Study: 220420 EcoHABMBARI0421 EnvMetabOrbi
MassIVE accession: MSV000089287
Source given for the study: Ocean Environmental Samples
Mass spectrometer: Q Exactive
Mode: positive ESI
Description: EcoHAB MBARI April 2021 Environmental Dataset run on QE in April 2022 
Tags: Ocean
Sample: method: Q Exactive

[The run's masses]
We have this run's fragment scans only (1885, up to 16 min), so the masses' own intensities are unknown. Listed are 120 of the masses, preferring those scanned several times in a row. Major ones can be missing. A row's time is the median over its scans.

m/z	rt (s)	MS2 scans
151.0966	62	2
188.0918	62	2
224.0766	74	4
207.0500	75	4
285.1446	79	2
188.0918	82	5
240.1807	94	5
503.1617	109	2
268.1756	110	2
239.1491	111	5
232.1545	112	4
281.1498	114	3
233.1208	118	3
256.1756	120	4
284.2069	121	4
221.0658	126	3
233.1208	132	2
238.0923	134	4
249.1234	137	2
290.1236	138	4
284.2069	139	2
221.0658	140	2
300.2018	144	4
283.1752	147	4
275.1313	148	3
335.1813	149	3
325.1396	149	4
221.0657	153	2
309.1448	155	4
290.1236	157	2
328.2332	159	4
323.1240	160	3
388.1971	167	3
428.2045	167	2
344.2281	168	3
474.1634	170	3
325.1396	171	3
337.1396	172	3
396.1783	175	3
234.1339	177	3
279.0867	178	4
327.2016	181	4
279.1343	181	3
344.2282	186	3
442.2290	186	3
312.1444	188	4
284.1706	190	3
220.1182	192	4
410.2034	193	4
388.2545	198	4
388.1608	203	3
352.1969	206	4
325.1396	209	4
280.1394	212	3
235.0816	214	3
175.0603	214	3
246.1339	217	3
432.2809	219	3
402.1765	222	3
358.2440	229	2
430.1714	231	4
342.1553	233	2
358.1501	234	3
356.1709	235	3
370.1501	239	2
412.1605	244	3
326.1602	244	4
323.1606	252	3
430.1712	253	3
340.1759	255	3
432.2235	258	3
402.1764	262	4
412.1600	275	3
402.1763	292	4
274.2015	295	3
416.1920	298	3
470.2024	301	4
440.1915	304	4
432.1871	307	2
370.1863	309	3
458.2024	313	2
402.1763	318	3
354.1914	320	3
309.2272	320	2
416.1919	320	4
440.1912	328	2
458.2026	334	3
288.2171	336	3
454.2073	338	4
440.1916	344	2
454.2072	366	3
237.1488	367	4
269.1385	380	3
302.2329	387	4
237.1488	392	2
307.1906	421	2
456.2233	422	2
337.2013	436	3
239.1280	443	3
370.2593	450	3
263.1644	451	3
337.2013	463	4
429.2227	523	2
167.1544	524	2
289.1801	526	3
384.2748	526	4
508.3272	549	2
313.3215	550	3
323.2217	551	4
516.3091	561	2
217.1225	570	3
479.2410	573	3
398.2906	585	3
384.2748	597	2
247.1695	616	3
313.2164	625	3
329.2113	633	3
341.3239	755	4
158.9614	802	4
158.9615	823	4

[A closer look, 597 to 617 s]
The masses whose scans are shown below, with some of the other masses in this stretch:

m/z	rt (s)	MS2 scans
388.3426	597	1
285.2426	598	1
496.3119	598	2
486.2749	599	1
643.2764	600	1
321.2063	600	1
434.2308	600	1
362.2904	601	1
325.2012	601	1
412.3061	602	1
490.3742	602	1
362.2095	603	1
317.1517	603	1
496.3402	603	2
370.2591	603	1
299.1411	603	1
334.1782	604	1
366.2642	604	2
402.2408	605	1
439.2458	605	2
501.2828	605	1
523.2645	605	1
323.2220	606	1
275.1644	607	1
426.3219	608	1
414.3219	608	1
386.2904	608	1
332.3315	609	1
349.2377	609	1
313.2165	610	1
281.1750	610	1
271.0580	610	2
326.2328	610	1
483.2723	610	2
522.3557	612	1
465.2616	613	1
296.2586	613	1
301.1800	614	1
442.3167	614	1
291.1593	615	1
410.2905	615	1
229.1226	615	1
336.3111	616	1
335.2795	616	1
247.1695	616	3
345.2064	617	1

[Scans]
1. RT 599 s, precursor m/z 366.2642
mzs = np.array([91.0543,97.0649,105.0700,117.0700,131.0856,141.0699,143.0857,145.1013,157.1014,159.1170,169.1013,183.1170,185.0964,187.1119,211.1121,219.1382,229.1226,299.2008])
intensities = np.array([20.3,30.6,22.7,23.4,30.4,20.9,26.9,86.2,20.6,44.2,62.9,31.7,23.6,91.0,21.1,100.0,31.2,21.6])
C21H36NO4+; most likely C21H32O4 as [M+NH4]+. No structure assigned. (p = 0.97)

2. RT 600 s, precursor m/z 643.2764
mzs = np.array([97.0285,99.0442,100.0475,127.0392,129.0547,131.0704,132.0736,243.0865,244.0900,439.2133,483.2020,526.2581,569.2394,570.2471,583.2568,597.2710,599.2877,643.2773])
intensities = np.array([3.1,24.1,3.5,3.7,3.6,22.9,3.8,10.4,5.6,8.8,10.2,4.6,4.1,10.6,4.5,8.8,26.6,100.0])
Precursor loses CO2 to 599.2877, CH2O2 to 597.2710, C2H4O2 to 583.2568. Tentative composition C35H39N4O8+. The call may need more than this one scan. (p = 0.59)

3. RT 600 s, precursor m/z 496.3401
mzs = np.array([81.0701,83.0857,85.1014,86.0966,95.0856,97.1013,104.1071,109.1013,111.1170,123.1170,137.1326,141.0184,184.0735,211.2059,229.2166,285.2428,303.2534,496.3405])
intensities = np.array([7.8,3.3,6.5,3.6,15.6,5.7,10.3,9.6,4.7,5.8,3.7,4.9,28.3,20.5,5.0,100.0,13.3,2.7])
Assigned ions: 285.2428 C17H33O3+, 184.0735 C5H15NO4P+. Composition C24H51NO7P+; not identified further. (p = 0.99) Likely class: Glycerophospholipids.

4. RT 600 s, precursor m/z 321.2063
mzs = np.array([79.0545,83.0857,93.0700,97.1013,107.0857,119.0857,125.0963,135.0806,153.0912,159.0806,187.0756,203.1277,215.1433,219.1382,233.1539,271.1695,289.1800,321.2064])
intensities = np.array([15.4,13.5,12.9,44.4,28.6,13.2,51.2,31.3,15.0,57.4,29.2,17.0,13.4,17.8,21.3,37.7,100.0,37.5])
Fragment formulas: 289.1800 C18H25O3+, 159.0806 C11H11O+, 125.0963 C8H13O+, 97.1013 C7H13+. C19H29O4+; most likely C19H28O4 as [M+H]+. No structure assigned. (p = 0.94)

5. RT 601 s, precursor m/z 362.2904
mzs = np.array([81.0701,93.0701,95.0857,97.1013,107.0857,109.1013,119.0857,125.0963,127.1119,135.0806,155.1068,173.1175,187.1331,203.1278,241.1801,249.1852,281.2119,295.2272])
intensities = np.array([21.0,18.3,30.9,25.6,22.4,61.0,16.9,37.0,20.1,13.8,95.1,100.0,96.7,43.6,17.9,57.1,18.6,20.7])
Likely the lipid FA 19:1;O3 (C19H36O5, [M+NH4]+). (p = 0.76)

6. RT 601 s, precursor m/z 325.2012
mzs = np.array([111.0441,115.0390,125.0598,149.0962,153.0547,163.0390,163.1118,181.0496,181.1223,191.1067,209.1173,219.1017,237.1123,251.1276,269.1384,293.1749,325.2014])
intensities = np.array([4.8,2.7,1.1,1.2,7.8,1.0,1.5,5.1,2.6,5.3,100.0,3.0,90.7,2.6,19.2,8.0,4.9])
Tentative composition C18H29O5+. (p = 0.84)

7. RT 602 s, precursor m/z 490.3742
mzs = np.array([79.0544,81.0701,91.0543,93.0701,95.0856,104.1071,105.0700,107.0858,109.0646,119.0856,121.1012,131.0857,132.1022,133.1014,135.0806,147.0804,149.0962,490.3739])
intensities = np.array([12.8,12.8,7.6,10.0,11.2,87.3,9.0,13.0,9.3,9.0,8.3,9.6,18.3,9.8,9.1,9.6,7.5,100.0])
Fragment formulas: 132.1022 C6H14NO2+, 107.0858 C8H11+, 104.1071 C5H14NO+. Tentatively LDGCC 16:0, CCCCCCCCCCCCCCCC(=O)OCC(O)COC(OCC[N+](C)(C)C)C(=O)[O-] or a related isomer (C26H51NO7, [M+H]+). (p = 0.64)

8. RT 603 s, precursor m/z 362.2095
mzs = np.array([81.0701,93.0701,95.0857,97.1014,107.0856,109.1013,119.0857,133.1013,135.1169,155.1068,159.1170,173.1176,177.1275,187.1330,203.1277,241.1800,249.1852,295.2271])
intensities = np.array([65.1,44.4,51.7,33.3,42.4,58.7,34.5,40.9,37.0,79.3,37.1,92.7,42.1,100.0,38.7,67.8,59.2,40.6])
Fragments with one fitting formula: 173.1176 C9H17O3+, 155.1068 C9H15O2+, 109.1013 C8H13+, 95.0857 C7H11+, 81.0701 C6H9+. Formula candidates: C17H33NO5P+, score 0.34. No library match.

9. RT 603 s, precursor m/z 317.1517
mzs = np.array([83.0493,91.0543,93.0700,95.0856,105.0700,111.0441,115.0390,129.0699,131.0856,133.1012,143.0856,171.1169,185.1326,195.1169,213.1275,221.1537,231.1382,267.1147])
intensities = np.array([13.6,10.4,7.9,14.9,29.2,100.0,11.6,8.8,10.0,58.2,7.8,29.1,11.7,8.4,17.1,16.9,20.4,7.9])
Fragments with one fitting formula: 171.1169 C13H15+, 133.1012 C10H13+, 111.0441 C6H7O2+, 105.0700 C8H9+, 95.0856 C7H11+. Formula candidates: C15H26O5P+, score 0.18. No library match.

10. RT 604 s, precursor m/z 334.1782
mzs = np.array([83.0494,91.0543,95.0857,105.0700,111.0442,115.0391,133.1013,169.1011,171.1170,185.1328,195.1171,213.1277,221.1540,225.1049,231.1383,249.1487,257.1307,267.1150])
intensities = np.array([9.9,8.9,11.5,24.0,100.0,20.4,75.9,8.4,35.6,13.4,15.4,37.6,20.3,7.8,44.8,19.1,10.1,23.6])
Fragments with one fitting formula: 171.1170 C13H15+, 133.1013 C10H13+, 115.0391 C5H7O3+, 111.0442 C6H7O2+, 105.0700 C8H9+. Formula candidates: C15H29NO5P+, score 0.42. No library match.

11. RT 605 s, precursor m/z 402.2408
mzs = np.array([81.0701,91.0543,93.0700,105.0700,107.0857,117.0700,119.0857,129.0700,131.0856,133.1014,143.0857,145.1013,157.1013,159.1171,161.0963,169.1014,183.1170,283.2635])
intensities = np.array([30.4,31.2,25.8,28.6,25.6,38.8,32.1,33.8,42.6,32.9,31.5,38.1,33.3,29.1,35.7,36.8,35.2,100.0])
Tentative composition C21H37ClNO4+. (p = 0.66)

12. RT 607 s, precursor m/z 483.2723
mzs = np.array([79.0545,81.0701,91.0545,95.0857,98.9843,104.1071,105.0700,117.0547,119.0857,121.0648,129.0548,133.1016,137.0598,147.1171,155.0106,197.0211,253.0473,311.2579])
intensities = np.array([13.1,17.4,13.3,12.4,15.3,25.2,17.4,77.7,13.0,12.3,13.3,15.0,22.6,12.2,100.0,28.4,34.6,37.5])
Assigned ions: 311.2579 C19H35O3+, 253.0473 C8H14O7P+, 197.0211 C5H10O6P+, 155.0106 C3H8O5P+, 137.0598 C8H9O2+, 117.0547 C5H9O3+. Likely the lipid LPG 16:1 (C22H43O9P, [M+H]+). (p = 0.76)

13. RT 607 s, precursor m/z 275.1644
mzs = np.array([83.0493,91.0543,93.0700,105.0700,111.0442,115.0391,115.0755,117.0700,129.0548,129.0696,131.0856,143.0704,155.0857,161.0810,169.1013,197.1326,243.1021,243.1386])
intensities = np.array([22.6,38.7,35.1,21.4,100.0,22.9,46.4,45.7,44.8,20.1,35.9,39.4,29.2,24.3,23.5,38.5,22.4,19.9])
Composition C17H23O3+; not identified further. (p = 0.99)

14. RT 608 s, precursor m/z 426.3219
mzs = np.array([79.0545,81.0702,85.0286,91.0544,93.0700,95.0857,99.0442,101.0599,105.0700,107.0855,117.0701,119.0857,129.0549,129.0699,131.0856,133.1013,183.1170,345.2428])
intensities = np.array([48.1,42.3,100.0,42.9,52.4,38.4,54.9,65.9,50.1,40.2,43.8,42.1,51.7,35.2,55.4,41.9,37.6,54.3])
Assigned product ions: 131.0856 C10H11+, 101.0599 C5H9O2+, 99.0442 C5H7O2+, 85.0286 C4H5O2+. C24H44NO5+; most likely C24H40O5 as [M+NH4]+. No structure assigned. (p = 0.85).
Possible structures for C24H40O5 [M+NH4]+ (probability):
  Butaprost, CCCC1(C(O)CC=CC2C(O)CC(=O)C2CCCCCCC(=O)OC)CCC1 15%
  something else 85%

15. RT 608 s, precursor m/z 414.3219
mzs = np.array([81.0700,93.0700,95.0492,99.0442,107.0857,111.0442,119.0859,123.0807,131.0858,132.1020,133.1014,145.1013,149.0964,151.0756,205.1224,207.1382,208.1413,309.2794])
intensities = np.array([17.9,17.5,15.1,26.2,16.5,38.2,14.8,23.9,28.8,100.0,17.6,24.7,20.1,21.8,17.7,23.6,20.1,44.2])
Assigned ions: 309.2794 C20H37O2+, 132.1020 C6H14NO2+. C23H44NO5+; most likely C23H43NO5 as [M+H]+. No structure assigned. (p = 0.74)

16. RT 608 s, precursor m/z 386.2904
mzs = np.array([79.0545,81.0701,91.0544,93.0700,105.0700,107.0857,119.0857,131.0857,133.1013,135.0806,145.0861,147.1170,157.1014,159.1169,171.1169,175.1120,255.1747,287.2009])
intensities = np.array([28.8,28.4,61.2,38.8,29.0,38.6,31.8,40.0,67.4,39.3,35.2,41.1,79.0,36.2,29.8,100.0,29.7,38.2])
Composition C21H40NO5+; not identified further. (p = 0.98)

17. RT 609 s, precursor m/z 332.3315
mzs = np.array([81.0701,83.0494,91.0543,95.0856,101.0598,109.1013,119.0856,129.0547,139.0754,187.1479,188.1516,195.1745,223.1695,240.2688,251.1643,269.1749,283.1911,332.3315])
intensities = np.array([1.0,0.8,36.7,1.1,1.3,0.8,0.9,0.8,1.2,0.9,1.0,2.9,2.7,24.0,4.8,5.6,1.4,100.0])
Peaks explained: 240.2688 C16H34N+, 91.0543 C7H7+. Benzyl-dimethyl-tetradecylammonium, CCCCCCCCCCCCCC[N+](C)(C)Cc1ccccc1 or a close isomer (C23H42N, [M]+). (p = 0.91) Likely class: Benzene and substituted derivatives.

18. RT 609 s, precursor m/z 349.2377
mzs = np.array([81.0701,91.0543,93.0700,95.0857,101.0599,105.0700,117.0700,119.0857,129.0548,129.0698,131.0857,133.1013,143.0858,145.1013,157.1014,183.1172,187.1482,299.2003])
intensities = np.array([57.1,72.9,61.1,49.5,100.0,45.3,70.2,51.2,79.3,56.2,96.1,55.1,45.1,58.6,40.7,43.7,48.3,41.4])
Assigned ions: 131.0857 C10H11+, 101.0599 C5H9O2+. Composition C21H33O4+; not identified further. (p = 1.00)

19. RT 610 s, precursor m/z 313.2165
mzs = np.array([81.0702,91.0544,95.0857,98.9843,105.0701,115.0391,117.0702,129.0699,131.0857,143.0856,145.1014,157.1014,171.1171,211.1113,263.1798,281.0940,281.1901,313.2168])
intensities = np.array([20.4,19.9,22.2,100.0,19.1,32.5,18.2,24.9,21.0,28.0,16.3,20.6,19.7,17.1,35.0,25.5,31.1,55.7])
Precursor loses CH4O to 281.1901. Fragment formulas: 281.1901 C20H25O+, 263.1798 C20H23+, 143.0856 C11H11+. Composition C21H29O2+; not identified further. (p = 0.99)

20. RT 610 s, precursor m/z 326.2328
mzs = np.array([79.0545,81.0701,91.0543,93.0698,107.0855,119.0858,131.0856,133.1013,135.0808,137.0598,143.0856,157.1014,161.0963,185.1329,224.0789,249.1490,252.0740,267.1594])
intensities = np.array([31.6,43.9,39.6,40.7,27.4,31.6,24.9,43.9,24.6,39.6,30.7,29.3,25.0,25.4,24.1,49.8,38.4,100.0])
Precursor loses C3H9N to 267.1594. C18H32NO4+; most likely C18H28O4 as [M+NH4]+. No structure assigned. (p = 0.83)

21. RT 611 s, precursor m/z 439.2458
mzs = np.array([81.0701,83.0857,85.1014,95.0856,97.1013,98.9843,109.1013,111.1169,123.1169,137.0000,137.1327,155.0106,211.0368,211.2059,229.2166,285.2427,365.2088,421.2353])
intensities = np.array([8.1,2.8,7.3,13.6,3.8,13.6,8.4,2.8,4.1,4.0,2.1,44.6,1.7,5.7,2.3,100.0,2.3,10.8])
Composition C20H40O8P+; not identified further. (p = 0.97) Likely class: Glycerophospholipids.

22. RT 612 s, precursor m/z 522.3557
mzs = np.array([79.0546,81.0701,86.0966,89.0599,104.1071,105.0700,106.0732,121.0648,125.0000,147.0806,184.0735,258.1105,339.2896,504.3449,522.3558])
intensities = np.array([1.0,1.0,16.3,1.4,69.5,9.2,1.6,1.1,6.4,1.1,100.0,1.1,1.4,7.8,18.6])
Peaks explained: 184.0735 C5H15NO4P+, 105.0700 C8H9+, 104.1071 C5H14NO+, 86.0966 C5H12N+. Fragments are those of a lysophosphatidylcholine. Mass fits LPC 18:1, C26H52NO7P, as [M+H]+. The chain is known only by its carbons and double bonds.

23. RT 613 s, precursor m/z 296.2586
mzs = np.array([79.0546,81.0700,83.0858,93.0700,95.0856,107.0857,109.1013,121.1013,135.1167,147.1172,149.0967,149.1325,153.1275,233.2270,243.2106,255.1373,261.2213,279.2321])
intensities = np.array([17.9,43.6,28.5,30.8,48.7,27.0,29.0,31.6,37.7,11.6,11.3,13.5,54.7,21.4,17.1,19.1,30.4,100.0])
Fragments: 279.2321 C18H31O2+, 153.1275 C10H17O+, 95.0856 C7H11+, 81.0700 C6H9+. Composition C18H34NO2+; not identified further. (p = 1.00)

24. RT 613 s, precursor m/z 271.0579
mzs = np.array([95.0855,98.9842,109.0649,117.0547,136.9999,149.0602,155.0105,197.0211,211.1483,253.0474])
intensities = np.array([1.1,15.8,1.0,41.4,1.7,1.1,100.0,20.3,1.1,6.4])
Fragments with one fitting formula: 117.0547 C5H9O3+. Formula candidates: C8H16O8P+, score 0.66; C13H12NaO5+, score 0.29. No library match.

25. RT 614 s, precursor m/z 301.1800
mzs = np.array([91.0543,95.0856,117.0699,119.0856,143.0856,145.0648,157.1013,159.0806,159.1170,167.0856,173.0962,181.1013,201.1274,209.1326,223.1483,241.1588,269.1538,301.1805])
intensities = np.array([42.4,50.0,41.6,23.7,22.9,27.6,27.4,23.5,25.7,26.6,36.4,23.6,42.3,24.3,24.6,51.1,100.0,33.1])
Composition C19H25O3+; not identified further. (p = 1.00)

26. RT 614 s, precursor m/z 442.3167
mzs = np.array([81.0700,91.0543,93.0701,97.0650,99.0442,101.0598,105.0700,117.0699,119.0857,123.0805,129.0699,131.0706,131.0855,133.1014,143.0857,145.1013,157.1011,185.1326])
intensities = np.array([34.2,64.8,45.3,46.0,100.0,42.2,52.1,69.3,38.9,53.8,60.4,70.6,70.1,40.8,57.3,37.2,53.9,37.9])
C24H44NO6+; most likely C24H40O6 as [M+NH4]+. No structure assigned. (p = 0.90)

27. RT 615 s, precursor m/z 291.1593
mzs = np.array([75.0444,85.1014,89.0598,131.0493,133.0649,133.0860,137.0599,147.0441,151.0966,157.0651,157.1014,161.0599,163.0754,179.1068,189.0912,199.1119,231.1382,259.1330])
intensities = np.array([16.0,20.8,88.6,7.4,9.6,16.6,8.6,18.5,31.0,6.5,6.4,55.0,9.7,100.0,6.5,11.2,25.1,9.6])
Composition C17H23O4+; not identified further. (p = 0.99)

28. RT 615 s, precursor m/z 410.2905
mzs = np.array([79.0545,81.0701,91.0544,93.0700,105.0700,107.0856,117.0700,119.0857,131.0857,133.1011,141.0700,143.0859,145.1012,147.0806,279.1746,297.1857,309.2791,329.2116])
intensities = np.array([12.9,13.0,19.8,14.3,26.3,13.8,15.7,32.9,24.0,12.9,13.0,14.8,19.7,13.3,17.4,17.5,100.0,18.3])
Composition C23H40NO5+; not identified further. (p = 0.93)

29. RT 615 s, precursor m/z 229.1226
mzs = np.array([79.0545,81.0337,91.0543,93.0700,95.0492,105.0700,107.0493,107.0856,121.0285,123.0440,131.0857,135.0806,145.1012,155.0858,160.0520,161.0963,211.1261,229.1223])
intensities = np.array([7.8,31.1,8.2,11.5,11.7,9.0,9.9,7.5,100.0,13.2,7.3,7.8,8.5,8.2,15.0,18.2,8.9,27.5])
Assigned product ions: 121.0285 C7H5O2+, 81.0337 C5H5O+. Composition C15H17O2+; not identified further. (p = 1.00)

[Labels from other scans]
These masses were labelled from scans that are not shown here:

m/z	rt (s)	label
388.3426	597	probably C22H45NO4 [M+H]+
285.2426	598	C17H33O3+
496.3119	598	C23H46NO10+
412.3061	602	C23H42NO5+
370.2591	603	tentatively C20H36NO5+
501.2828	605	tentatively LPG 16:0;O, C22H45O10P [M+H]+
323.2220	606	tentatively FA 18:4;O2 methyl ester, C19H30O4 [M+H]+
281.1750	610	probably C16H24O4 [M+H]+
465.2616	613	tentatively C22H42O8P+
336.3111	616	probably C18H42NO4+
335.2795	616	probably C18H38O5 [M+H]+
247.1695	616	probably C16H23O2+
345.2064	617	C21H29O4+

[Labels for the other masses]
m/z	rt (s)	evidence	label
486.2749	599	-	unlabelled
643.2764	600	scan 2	tentatively C35H39N4O8+
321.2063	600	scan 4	probably C19H28O4 [M+H]+
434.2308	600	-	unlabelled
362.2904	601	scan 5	likely FA 19:1;O3, C19H36O5 [M+NH4]+
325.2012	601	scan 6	tentatively C18H29O5+
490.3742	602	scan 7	tentatively LDGCC 16:0 or an isomer, C26H51NO7 [M+H]+
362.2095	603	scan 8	unlabelled
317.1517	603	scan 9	unlabelled
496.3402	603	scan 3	C24H51NO7P+
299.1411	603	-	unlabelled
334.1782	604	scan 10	unlabelled
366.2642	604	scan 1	probably C21H32O4 [M+NH4]+
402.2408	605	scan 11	tentatively C21H37ClNO4+
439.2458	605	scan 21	C20H40O8P+
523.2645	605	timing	probably [M+Na]+ of the molecule that gives 501.2828 (tentatively LPG 16:0;O)
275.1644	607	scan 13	C17H23O3+
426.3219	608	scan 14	probably C24H40O5 [M+NH4]+
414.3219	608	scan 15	probably C23H43NO5 [M+H]+
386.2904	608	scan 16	C21H40NO5+
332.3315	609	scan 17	Benzyl-dimethyl-tetradecylammonium or an isomer, C23H42N [M]+, usually a lab contaminant
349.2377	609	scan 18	C21H33O4+
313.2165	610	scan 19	C21H29O2+
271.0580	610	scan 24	unlabelled
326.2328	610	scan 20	probably C18H28O4 [M+NH4]+
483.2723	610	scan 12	likely LPG 16:1, C22H43O9P [M+H]+
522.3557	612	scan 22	LPC 18:1, C26H52NO7P [M+H]+
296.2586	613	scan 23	C18H34NO2+
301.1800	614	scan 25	C19H25O3+
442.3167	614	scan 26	probably C24H40O6 [M+NH4]+
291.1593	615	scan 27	C17H23O4+
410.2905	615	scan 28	C23H40NO5+
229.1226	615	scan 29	C15H17O2+

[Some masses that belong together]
- At 605 s, 2 masses probably come from one molecule, tentatively LPG 16:0;O (C22H45O10P): 501.2828 [M+H]+ and 523.2645 [M+Na]+.